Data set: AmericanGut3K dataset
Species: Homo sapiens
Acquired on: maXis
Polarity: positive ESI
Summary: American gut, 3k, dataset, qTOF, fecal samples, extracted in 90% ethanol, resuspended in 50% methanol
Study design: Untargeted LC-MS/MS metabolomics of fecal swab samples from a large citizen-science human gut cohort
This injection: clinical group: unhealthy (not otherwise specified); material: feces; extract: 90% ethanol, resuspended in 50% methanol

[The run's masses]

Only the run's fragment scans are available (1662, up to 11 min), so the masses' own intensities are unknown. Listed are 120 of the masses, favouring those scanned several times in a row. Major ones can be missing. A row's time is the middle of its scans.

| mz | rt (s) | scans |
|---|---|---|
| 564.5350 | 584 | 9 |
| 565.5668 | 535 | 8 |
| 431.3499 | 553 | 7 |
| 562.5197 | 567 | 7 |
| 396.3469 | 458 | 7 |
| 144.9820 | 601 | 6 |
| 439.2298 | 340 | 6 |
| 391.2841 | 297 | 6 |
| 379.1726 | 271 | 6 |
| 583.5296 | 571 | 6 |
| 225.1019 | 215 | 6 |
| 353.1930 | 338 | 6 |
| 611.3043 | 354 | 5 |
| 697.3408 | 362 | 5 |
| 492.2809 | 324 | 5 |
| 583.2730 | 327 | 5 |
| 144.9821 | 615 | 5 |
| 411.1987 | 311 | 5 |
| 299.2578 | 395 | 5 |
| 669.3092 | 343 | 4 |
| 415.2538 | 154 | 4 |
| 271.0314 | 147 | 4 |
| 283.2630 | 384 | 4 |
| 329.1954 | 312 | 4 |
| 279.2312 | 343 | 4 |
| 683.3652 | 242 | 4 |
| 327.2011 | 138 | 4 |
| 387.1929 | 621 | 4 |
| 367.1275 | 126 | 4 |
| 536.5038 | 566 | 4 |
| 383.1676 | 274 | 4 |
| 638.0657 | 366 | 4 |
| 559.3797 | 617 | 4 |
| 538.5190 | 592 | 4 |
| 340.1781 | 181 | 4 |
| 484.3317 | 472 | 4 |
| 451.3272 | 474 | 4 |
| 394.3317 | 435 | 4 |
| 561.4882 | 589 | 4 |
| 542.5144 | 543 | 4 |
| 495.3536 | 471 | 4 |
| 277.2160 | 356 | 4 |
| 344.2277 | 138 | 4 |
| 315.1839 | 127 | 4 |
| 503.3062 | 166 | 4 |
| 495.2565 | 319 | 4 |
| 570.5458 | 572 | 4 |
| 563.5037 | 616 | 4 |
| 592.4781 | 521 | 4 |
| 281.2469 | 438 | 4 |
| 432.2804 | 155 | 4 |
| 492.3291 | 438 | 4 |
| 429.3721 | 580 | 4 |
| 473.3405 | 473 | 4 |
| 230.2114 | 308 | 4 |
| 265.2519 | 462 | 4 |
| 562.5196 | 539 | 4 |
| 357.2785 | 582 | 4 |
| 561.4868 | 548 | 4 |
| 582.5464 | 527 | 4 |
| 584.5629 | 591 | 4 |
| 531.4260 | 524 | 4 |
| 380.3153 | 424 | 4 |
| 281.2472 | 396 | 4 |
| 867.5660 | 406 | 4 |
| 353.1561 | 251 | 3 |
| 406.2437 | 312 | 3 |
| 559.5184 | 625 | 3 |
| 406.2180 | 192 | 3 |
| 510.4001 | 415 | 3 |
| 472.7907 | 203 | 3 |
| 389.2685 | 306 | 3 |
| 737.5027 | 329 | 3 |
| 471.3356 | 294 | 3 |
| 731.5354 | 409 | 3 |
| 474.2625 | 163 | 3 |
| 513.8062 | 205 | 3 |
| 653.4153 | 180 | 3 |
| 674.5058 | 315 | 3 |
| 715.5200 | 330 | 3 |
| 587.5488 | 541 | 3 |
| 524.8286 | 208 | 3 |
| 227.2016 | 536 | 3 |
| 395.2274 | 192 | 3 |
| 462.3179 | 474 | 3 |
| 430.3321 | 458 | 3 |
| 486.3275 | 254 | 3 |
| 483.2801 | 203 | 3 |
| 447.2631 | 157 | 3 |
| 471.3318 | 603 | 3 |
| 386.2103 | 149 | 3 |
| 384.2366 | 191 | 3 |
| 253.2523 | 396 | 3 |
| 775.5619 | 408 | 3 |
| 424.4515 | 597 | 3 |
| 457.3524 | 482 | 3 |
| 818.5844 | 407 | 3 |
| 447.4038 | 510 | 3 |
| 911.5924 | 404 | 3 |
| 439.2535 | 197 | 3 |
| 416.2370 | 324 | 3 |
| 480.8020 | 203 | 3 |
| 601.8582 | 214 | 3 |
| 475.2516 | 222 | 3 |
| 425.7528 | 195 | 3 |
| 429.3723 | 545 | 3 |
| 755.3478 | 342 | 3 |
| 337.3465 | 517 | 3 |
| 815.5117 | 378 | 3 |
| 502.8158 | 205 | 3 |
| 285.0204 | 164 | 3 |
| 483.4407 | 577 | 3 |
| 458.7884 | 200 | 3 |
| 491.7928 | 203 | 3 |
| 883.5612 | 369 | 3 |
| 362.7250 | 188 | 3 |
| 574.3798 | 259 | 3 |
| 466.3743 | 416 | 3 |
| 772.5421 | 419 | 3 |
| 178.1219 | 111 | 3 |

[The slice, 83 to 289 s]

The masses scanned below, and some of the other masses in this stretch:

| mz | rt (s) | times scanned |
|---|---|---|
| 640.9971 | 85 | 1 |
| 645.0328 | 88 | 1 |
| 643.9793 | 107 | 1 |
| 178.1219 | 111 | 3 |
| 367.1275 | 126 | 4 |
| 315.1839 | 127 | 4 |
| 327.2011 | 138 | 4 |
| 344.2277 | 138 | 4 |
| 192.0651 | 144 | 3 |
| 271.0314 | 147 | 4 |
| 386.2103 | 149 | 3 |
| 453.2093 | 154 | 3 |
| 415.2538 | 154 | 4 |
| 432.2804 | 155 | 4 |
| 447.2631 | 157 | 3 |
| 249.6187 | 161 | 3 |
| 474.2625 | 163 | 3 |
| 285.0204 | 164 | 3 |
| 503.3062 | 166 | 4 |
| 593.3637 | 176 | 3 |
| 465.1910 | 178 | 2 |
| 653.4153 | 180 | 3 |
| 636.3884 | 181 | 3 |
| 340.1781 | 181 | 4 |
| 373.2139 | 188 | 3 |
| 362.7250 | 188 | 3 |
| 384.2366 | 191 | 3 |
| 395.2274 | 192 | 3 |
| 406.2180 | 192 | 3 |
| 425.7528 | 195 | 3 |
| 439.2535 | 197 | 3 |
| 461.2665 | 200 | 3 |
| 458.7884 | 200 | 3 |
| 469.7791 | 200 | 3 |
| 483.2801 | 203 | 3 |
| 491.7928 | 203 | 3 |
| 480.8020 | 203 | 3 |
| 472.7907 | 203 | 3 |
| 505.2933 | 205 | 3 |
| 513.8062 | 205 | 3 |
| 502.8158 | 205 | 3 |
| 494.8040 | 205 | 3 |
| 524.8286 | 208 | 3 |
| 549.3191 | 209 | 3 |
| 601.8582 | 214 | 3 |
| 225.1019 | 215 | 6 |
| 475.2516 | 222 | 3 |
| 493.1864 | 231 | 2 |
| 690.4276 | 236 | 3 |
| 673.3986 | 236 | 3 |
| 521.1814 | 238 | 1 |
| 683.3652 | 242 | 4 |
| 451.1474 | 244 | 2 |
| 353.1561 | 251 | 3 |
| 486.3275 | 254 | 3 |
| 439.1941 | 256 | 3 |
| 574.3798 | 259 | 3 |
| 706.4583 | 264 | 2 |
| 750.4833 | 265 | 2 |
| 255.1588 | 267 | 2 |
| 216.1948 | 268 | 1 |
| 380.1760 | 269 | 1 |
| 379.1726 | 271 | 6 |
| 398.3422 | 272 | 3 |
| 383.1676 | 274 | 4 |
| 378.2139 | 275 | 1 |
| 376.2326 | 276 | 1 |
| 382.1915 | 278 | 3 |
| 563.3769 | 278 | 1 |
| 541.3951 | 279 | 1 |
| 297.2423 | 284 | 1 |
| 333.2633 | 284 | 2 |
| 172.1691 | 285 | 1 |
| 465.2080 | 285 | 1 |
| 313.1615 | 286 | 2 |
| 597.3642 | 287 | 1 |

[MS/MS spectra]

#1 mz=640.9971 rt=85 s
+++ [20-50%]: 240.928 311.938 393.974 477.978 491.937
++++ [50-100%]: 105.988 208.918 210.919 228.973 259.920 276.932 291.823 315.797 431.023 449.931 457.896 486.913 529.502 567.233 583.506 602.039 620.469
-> Reads as inorganic or metal-containing ion. Confidence 0.65.

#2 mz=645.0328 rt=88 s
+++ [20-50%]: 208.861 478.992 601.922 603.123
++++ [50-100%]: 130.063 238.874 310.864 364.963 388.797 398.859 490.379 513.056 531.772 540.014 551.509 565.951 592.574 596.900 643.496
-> Reads as inorganic or metal-containing ion. Confidence 0.65.

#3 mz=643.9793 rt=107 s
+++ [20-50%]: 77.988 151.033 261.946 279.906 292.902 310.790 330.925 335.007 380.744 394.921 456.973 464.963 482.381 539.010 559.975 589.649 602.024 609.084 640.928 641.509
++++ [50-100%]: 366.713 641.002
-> Reads as inorganic or metal-containing ion. Confidence 0.65.

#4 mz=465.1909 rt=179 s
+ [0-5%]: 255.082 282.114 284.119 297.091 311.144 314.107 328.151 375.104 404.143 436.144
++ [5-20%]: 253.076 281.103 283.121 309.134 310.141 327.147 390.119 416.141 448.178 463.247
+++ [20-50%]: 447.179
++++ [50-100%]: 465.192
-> Tentative composition C20H29N6O5S+. Confidence 0.69.
Annotated peaks: 282.114: C14H20NO3S+; 283.121: C12H19N4O2S+; 284.119: C19H14N3+; 297.091: C13H17N2O4S+; 314.107: C15H16N5OS+; 327.147: C14H23N4O3S+; 447.179: C20H27N6O4S+ loss of H2O; 465.192: precursor

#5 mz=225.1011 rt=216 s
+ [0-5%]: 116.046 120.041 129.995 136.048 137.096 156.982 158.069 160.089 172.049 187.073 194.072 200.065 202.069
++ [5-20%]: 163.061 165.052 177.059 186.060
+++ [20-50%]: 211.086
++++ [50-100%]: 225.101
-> Tentative composition C14H13N2O+. A better scan would help confirm this. Confidence 0.73.
Annotated peaks: 211.086: C13H11N2O+ loss of CH2; 225.101: precursor

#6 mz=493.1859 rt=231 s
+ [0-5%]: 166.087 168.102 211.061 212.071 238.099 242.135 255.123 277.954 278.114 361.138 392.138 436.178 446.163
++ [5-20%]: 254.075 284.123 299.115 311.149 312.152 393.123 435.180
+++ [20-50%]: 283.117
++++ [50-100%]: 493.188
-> Tentative composition C21H29N6O6S+. Confidence 0.58.
Annotated peaks: 166.087: C9H12NO2+; 168.102: C9H14NO2+; 238.099: C11H16N3OS+; 254.075: C14H12N3S+; 278.114: C13H16N3O4+; 299.115: C12H19N4O3S+; 312.152: C18H22N3S+; 361.138: C18H21N2O6+; 392.138: C17H22N5O4S+; 435.180: C19H27N6O4S+ loss of C2H2O2; 493.188: precursor
Candidates for C21H28N6O6S [M+H]+, with the chance of each: 0.05 CCNCCNS(=O)(=O)c1ccc(OCC)c(-c2nn3c(CCC(=O)O)nc(C)c3c(=O)[nH]2)c1 (in silico); 0.04 CCCc1nn(C)c2c(=O)[nH]c(-c3cc(S(=O)(=O)NCCNCC(=O)O)ccc3OCC)nc12; 0.03 CCCc1nc(C)c2c(=O)[nH]c(-c3cc(S(=O)(=O)NCCNCC)ccc3OCC(=O)O)nn12 (in silico); 0.88 none of these

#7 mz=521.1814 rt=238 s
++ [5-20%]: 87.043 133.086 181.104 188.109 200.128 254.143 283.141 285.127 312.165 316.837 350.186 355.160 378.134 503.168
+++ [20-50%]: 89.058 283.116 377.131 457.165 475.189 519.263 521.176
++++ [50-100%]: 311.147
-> Precursor loses CH2O2 + H2O to 457.165. Small ions: 133.086 C6H13O3+.

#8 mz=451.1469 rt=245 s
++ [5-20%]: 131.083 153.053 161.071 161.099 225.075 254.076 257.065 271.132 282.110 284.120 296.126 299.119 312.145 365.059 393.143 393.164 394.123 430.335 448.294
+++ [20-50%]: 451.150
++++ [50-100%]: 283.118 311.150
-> Ranked ion formulas (unconfirmed): C22H24N2NaO7+ 0.10.

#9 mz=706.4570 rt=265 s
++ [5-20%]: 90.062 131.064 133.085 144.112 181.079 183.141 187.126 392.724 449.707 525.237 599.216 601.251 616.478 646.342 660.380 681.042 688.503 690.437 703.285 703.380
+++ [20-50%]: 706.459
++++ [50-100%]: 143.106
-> Tentative composition C32H68NO15+. A better scan would help confirm this. Confidence 0.80.
Annotated peaks: 133.085: C6H13O3+; 143.106: C8H15O2+; 706.459: precursor

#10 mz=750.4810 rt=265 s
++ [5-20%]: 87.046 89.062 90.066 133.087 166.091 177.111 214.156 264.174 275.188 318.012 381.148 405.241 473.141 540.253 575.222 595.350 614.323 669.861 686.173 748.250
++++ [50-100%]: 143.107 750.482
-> Tentative composition C34H72NO16+. A better scan would help confirm this.

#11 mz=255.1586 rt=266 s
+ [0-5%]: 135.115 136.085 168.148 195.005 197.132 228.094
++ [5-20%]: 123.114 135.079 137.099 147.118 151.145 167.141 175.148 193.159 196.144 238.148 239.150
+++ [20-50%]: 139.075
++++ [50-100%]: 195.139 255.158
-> Composition C14H23O4+; not identified further. A better scan would help confirm this.

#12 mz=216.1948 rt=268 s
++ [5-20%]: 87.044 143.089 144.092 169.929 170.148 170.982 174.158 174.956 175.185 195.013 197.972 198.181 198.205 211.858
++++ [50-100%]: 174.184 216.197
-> Precursor loses C2H2O to 174.184. Small ions: 87.044 C4H7O2+.

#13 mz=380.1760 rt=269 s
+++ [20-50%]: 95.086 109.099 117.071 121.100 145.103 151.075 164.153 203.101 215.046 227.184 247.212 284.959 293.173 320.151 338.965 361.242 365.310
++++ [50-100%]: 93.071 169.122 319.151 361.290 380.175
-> Tentative composition C18H28NaO7+. The selected precursor is its M+1 isotope peak.

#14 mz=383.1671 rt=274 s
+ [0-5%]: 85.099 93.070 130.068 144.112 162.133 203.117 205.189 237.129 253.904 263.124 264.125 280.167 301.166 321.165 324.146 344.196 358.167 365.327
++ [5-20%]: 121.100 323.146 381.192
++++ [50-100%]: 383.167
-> Tentative composition C17H28NaO8+.

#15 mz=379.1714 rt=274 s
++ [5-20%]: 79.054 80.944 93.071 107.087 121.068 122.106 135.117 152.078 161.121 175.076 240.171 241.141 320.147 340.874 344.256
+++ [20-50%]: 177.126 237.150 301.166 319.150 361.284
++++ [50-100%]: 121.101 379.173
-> Tentative composition C18H28NaO7+. A better scan would help confirm this. Confidence 0.78.
Annotated peaks: 79.054: C6H7+; 93.071: C7H9+; 121.101: C9H13+; 135.117: C10H15+; 241.141: C11H22NaO4+; 319.150: C16H24NaO5+ loss of C2H4O2; 379.173: precursor

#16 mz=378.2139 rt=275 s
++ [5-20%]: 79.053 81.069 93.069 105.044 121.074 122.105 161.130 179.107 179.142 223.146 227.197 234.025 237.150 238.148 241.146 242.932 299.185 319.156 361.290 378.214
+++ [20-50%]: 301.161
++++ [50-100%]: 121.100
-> Tentative composition C17H32NO8+. A better scan would help confirm this. Confidence 0.77.
Annotated peaks: 79.053: C6H7+; 81.069: C6H9+; 93.069: C7H9+; 121.100: C9H13+; 179.142: C12H19O+; 299.185: C16H27O5+ loss of CH5NO3; 378.214: precursor

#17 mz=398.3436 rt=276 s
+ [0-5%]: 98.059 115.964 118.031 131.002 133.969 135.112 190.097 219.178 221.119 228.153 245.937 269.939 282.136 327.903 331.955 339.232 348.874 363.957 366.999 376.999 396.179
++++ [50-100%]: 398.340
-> Tentative composition C27H44NO+. A better scan would help confirm this.

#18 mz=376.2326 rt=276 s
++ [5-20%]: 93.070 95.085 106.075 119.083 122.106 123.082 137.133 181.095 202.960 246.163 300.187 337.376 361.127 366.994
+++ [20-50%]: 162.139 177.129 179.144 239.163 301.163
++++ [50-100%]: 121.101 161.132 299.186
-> Ion C18H34NO7+, likely [M+NH4]+ of C18H30O7; structure open. A better scan would help confirm this. Confidence 0.89.
Annotated peaks: 93.070: C7H9+; 95.085: C7H11+; 121.101: C9H13+; 137.133: C10H17+; 161.132: C12H17+; 162.139: C12H18+•; 239.163: C14H23O3+; 301.163: C15H25O6+ loss of C3H9NO

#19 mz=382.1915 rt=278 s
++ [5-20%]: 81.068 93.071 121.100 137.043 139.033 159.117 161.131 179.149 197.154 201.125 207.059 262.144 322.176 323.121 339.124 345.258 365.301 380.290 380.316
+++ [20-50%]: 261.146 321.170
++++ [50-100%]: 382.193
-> Tentative composition C22H25FN3O2+. A better scan would help confirm this.

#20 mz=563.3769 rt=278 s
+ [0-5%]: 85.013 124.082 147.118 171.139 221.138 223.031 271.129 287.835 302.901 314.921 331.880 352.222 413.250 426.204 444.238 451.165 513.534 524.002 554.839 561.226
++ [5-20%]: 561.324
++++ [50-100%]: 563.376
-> Composition C27H56NaO10+; not identified further. This ion alone may not settle the call.

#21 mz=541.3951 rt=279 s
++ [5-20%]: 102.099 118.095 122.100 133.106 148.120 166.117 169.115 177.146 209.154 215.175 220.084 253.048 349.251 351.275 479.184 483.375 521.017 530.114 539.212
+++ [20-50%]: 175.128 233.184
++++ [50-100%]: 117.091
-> Composition C27H57O10+; not identified further. A better scan would help confirm this. Much of the strong signal is not assigned to this ion.

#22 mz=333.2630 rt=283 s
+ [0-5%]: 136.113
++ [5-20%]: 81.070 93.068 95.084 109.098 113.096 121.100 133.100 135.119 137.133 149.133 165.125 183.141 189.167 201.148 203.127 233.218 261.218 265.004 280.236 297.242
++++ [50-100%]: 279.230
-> Ion C18H37O5+, likely [M+H]+ of C18H36O5; structure open. A better scan would help confirm this. Confidence 0.76.
Annotated peaks: 81.070: C6H9+; 113.096: C7H13O+; 121.100: C9H13+; 137.133: C10H17+; 149.133: C11H17+; 201.148: C11H21O3+; 203.127: C10H19O4+; 279.230: C18H31O2+ loss of 3 H2O; 297.242: C18H33O3+ loss of 2 H2O

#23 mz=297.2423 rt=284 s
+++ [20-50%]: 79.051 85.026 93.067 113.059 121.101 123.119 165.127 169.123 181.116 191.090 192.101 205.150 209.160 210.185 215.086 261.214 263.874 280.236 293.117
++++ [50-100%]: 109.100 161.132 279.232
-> Composition C18H33O3+; not identified further. Much of the strong signal is not assigned to this ion.

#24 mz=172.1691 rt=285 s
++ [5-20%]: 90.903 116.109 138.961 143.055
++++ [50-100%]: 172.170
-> Tentative composition C10H22NO+.

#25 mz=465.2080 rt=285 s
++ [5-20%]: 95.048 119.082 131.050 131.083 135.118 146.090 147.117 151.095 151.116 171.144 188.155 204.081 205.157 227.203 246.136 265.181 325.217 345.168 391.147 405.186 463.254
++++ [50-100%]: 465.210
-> Tentative composition C22H34NaO9+. A better scan would help confirm this.

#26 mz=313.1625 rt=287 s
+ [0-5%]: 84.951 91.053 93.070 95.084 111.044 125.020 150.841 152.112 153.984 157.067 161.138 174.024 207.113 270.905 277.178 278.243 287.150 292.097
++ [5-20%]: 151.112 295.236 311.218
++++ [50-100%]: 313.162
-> Tentative composition C14H26NaO6+. A better scan would help confirm this.

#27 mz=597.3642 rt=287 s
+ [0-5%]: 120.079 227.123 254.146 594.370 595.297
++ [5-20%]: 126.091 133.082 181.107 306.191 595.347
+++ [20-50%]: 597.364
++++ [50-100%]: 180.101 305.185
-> [M+H]+ of C33H48N4O6; best candidate, uncertain: Stercobilinogen, CCC1C(=O)NC(Cc2[nH]c(Cc3[nH]c(CC4NC(=O)C(C)C4CC)c(C)c3CCC(=O)O)c(CCC(=O)O)c2C)C1C. Confidence 0.69.
Annotated peaks: 126.091: C7H12NO+; 180.101: C10H14NO2+; 227.123: C7H19N2O6+; 305.185: C17H25N2O3+; 306.191: C14H28NO6+; 597.364: precursor
Candidates for C33H48N4O6 [M+H]+, with the chance of each: 0.69 Stercobilinogen, CCC1C(=O)NC(Cc2[nH]c(Cc3[nH]c(CC4NC(=O)C(C)C4CC)c(C)c3CCC(=O)O)c(CCC(=O)O)c2C)C1C; 0.31 none of these

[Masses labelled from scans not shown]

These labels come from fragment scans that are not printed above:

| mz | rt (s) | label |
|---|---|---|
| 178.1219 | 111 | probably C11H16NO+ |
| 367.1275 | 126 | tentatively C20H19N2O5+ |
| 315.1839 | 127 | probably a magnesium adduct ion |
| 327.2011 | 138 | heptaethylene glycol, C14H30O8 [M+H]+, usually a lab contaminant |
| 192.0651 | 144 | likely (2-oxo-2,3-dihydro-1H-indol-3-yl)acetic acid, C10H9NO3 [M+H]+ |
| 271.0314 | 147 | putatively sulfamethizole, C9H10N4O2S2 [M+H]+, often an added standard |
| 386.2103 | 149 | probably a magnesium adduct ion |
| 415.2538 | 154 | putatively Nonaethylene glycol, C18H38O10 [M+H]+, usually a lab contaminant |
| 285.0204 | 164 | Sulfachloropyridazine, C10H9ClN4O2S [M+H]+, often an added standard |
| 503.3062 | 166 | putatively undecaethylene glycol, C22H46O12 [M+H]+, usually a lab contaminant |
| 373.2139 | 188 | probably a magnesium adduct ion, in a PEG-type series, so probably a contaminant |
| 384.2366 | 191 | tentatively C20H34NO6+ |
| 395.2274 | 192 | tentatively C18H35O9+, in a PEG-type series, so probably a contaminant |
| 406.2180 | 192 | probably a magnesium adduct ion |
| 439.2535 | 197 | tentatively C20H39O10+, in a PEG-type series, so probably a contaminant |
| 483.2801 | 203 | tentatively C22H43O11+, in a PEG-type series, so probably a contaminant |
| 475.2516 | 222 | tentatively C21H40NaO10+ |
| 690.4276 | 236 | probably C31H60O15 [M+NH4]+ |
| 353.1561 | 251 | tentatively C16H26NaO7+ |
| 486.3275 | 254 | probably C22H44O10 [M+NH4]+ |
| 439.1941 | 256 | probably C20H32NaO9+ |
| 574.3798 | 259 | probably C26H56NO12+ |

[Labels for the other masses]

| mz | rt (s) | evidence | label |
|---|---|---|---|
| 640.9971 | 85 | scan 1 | probably an inorganic or metal-containing ion |
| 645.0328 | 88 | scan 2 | probably an inorganic or metal-containing ion |
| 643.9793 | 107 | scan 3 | probably an inorganic or metal-containing ion |
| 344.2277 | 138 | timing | probably [M+NH4]+ of the molecule that gives 327.2011 (heptaethylene glycol), usually a lab contaminant |
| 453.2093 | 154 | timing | probably [M+K]+ of the molecule that gives 415.2538 (putatively Nonaethylene glycol), usually a lab contaminant |
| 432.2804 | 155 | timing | probably [M+NH4]+ of the molecule that gives 415.2538 (putatively Nonaethylene glycol), usually a lab contaminant |
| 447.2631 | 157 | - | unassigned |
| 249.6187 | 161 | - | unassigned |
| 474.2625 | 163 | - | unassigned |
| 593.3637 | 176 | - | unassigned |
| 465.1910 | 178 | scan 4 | tentatively C20H29N6O5S+ |
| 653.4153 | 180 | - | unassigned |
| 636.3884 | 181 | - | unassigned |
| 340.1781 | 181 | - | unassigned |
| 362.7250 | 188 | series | likely a PEG-type polymer or detergent, one of a series 44.026 Da apart in neutral mass |
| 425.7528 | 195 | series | likely a PEG-type polymer or detergent, one of a series 44.026 Da apart in neutral mass |
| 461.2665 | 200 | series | likely a PEG-type polymer or detergent, one of a series 44.026 Da apart in neutral mass |
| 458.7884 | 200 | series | likely a PEG-type polymer or detergent, one of a series 44.026 Da apart in neutral mass |
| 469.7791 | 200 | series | likely a PEG-type polymer or detergent, one of a series 44.026 Da apart in neutral mass |
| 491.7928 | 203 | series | likely a PEG-type polymer or detergent, one of a series 44.026 Da apart in neutral mass |
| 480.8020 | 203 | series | likely a PEG-type polymer or detergent, one of a series 44.026 Da apart in neutral mass |
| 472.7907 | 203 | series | likely a PEG-type polymer or detergent, one of a series 44.026 Da apart in neutral mass |
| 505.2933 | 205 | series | likely a PEG-type polymer or detergent, one of a series 44.026 Da apart in neutral mass |
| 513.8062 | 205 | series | likely a PEG-type polymer or detergent, one of a series 44.026 Da apart in neutral mass |
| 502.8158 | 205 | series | likely a PEG-type polymer or detergent, one of a series 44.026 Da apart in neutral mass |
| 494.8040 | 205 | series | likely a PEG-type polymer or detergent, one of a series 44.026 Da apart in neutral mass |
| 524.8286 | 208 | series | likely a PEG-type polymer or detergent, one of a series 44.026 Da apart in neutral mass |
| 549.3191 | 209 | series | likely a PEG-type polymer or detergent, one of a series 44.026 Da apart in neutral mass |
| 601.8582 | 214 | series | likely a PEG-type polymer or detergent, one of a series 44.026 Da apart in neutral mass |
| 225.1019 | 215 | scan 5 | tentatively C14H13N2O+ |
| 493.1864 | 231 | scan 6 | tentatively C21H29N6O6S+ |
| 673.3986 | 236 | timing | probably [M+H]+ of the molecule that gives 690.4276 (C31H60O15) |
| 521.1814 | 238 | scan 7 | unassigned |
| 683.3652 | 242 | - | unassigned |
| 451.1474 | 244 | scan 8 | unassigned |
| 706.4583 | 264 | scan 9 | tentatively C32H68NO15+ |
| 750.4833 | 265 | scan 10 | tentatively C34H72NO16+ |
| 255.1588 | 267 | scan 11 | probably C14H23O4+ |
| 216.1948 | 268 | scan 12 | unassigned |
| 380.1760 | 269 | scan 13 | perhaps an isotope peak of C18H28NaO7+ |
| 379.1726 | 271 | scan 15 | tentatively C18H28NaO7+ |
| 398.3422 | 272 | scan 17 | tentatively C27H44NO+ |
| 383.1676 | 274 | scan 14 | tentatively C17H28NaO8+ |
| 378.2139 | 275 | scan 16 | tentatively C17H32NO8+ |
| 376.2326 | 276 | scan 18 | probably C18H30O7 [M+NH4]+ |
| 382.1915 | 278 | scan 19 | tentatively C22H25FN3O2+ |
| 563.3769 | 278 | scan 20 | probably C27H56NaO10+ |
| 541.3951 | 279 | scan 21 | probably C27H57O10+ (the spectrum may be mixed) |
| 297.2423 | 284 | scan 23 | probably C18H33O3+ (the spectrum may be mixed) |
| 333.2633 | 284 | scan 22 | probably C18H36O5 [M+H]+ |
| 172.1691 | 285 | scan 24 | tentatively C10H22NO+ |
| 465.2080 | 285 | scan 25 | tentatively C22H34NaO9+ |
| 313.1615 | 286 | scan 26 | tentatively C14H26NaO6+ |
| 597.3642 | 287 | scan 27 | tentatively Stercobilinogen, C33H48N4O6 [M+H]+ |

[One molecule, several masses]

- At 138 s, 2 masses probably come from one molecule, heptaethylene glycol (C14H30O8), usually a lab contaminant: 327.2011 [M+H]+ and 344.2277 [M+NH4]+.
- At 154 s, 3 masses probably come from one molecule, putatively Nonaethylene glycol (C18H38O10), usually a lab contaminant: 415.2538 [M+H]+, 432.2804 [M+NH4]+ and 453.2093 [M+K]+.
- At 236 s, 2 masses probably come from one molecule, C31H60O15: 690.4276 [M+NH4]+ and 673.3986 [M+H]+.